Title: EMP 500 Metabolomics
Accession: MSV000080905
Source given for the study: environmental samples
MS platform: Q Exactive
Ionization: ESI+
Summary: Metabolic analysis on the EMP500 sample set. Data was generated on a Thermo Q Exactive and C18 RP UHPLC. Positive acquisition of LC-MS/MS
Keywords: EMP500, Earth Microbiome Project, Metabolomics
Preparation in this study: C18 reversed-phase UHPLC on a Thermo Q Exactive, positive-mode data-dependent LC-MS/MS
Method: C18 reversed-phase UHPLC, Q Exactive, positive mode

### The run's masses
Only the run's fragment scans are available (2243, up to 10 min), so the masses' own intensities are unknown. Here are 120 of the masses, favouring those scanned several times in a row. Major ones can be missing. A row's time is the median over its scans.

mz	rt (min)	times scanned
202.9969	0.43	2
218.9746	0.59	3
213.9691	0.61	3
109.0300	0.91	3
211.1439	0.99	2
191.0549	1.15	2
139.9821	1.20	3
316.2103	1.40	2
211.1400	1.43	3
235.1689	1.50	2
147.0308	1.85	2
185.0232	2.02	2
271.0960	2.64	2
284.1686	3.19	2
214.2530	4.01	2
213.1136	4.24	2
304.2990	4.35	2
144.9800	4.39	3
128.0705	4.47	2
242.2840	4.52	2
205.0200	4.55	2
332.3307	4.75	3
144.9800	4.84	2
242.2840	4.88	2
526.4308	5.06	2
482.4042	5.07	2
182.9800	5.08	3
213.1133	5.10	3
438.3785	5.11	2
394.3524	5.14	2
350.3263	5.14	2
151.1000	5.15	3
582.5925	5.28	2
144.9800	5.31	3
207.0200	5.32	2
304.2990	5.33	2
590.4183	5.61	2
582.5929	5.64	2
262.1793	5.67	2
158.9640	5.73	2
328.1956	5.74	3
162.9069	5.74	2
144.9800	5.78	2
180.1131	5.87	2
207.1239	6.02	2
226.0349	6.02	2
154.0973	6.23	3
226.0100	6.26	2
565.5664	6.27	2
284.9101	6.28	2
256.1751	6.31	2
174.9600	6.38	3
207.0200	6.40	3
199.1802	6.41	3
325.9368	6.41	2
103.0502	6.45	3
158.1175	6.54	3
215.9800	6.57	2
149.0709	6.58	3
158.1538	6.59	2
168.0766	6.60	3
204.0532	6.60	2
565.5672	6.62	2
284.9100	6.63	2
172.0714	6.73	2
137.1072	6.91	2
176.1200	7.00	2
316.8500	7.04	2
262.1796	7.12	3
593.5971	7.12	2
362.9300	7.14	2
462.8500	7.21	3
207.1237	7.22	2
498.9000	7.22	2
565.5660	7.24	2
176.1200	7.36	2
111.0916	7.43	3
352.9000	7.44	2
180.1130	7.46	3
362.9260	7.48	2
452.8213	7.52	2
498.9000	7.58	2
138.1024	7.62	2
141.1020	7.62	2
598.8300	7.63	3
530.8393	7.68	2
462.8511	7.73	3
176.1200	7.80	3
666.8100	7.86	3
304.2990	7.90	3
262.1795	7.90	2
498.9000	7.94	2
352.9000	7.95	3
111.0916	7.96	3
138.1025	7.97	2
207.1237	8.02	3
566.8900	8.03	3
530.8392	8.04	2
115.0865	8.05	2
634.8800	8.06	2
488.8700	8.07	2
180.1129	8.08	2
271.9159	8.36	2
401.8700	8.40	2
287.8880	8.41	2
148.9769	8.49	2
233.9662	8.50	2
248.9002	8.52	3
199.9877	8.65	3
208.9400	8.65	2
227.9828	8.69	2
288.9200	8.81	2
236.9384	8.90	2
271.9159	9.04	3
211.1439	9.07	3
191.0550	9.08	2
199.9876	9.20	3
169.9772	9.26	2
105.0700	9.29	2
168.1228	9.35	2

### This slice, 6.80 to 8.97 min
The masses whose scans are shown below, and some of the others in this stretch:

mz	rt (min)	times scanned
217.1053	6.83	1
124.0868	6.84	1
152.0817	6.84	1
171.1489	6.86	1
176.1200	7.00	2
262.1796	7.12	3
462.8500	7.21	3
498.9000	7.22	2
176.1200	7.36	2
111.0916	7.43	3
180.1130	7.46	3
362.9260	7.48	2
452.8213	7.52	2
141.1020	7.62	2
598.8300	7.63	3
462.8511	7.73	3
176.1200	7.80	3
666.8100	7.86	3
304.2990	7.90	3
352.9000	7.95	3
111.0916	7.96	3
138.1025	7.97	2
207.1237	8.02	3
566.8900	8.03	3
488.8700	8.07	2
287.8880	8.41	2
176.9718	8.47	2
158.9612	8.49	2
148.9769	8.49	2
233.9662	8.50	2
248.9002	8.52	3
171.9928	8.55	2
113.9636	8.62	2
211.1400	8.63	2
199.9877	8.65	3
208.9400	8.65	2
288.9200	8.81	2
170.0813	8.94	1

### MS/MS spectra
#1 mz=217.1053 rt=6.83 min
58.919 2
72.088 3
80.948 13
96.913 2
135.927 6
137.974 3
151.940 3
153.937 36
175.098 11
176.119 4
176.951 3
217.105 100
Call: Reads as inorganic or metal-containing ion. A better scan would help confirm this. Confidence 0.78.

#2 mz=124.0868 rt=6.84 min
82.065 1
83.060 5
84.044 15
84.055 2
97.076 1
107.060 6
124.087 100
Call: Neutral losses: NH3 to 107.060. Fragments: 107.060 C6H7N2+, 83.060 C4H7N2+. Ion formula C6H10N3+; adduct and structure open.

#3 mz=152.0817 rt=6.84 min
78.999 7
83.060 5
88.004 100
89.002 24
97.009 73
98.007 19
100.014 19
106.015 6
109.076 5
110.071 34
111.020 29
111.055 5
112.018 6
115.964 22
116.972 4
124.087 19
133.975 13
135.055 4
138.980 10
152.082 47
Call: Neutral losses: CO to 124.087, C2H2O to 110.071. Peaks explained: 124.087 C6H10N3+, 111.055 C5H7N2O+, 110.071 C5H8N3+, 109.076 C6H9N2+. Ion formula probably C7H10N3O+.

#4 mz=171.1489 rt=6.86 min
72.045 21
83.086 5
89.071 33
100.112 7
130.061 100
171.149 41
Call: Peaks explained: 100.112 C6H14N+, 89.071 C3H9N2O+, 83.086 C6H11+, 72.045 C3H6NO+. C9H19N2O+; most likely C9H18N2O as [M+H]+. No structure assigned. Some main peaks are unassigned, so the spectrum may be mixed.

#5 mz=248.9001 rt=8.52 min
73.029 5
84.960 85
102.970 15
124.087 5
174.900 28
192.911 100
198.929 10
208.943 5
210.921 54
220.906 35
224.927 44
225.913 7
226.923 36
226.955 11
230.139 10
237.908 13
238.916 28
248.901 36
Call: Reads as inorganic or metal-containing ion. Confidence 0.80.

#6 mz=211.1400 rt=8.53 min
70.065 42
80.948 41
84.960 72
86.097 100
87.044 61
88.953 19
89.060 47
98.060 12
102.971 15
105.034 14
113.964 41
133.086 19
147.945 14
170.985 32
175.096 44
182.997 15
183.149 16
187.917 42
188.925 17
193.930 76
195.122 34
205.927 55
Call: Low-mass fragments fit 89.060 C4H9O2+, 87.044 C4H7O2+, 86.097 C5H12N+, 70.065 C4H8N+. Often a marker: 89.060 (polyethylene glycol unit), 86.097 (leucine or isoleucine immonium), 70.065 (proline immonium); isomers are possible. No confident formula. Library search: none.

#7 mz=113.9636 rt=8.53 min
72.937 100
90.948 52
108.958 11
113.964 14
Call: Probably not a sample metabolite as such: iron adduct ion, FeC2H4NO+. Confidence 0.97.

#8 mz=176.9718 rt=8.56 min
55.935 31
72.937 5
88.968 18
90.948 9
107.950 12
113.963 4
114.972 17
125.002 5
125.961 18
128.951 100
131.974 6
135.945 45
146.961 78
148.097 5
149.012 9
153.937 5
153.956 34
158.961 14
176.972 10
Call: Reads as inorganic or metal-containing ion. Confidence 0.80.

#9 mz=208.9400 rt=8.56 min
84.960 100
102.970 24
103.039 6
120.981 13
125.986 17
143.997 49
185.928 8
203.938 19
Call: Reads as inorganic or metal-containing ion. Confidence 0.80.

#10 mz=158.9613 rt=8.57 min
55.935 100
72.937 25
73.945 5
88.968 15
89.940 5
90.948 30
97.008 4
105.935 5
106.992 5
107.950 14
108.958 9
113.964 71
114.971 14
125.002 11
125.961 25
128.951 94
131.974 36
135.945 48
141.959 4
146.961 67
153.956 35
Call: Reads as inorganic or metal-containing ion. Confidence 0.80.

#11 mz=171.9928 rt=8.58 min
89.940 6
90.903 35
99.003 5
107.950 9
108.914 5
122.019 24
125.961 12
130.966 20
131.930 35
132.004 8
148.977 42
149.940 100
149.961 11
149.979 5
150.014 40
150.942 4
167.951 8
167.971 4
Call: Reads as inorganic or metal-containing ion. Confidence 0.80.

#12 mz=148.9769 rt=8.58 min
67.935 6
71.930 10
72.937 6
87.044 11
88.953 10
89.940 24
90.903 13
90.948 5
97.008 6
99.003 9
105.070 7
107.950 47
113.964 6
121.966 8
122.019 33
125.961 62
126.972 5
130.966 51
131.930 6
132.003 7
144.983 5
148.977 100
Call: Reads as inorganic or metal-containing ion. Confidence 0.80.

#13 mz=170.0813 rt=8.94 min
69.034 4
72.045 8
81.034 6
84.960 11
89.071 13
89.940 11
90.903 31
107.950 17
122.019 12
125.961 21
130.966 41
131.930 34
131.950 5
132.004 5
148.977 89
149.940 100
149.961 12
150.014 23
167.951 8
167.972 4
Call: Reads as inorganic or metal-containing ion. Confidence 0.80.

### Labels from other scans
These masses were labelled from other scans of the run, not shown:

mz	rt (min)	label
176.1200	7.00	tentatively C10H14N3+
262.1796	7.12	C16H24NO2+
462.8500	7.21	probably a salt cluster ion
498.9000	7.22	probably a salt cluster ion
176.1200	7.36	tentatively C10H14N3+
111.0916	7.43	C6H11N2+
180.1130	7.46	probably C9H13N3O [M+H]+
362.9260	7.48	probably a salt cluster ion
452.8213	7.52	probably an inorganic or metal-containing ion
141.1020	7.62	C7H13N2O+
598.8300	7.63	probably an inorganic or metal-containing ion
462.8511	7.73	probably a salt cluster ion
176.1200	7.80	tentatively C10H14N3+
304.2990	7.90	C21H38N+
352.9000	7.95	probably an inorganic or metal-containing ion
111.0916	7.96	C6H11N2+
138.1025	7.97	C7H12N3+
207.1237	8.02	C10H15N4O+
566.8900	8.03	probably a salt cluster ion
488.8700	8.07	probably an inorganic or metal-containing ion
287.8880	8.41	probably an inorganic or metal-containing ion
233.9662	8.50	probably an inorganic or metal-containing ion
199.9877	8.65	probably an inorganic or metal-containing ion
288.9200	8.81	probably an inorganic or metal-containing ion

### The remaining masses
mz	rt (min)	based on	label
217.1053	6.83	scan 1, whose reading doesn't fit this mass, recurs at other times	unassigned (perhaps background, or a peak's tail)
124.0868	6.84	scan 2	probably C6H10N3+
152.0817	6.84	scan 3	tentatively C7H10N3O+
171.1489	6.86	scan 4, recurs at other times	probably C9H18N2O [M+H]+ (the spectrum may be mixed) (perhaps background, or a peak's tail)
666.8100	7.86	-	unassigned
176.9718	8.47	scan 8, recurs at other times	probably an inorganic or metal-containing ion (perhaps background, or a peak's tail)
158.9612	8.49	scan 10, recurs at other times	probably an inorganic or metal-containing ion (perhaps background, or a peak's tail)
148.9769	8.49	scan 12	probably an inorganic or metal-containing ion
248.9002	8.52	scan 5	probably an inorganic or metal-containing ion
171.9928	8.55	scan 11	probably an inorganic or metal-containing ion
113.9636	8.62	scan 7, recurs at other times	probably an iron adduct ion (perhaps background, or a peak's tail)
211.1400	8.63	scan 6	unassigned
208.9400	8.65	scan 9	probably an inorganic or metal-containing ion
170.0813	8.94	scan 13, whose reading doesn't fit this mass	unassigned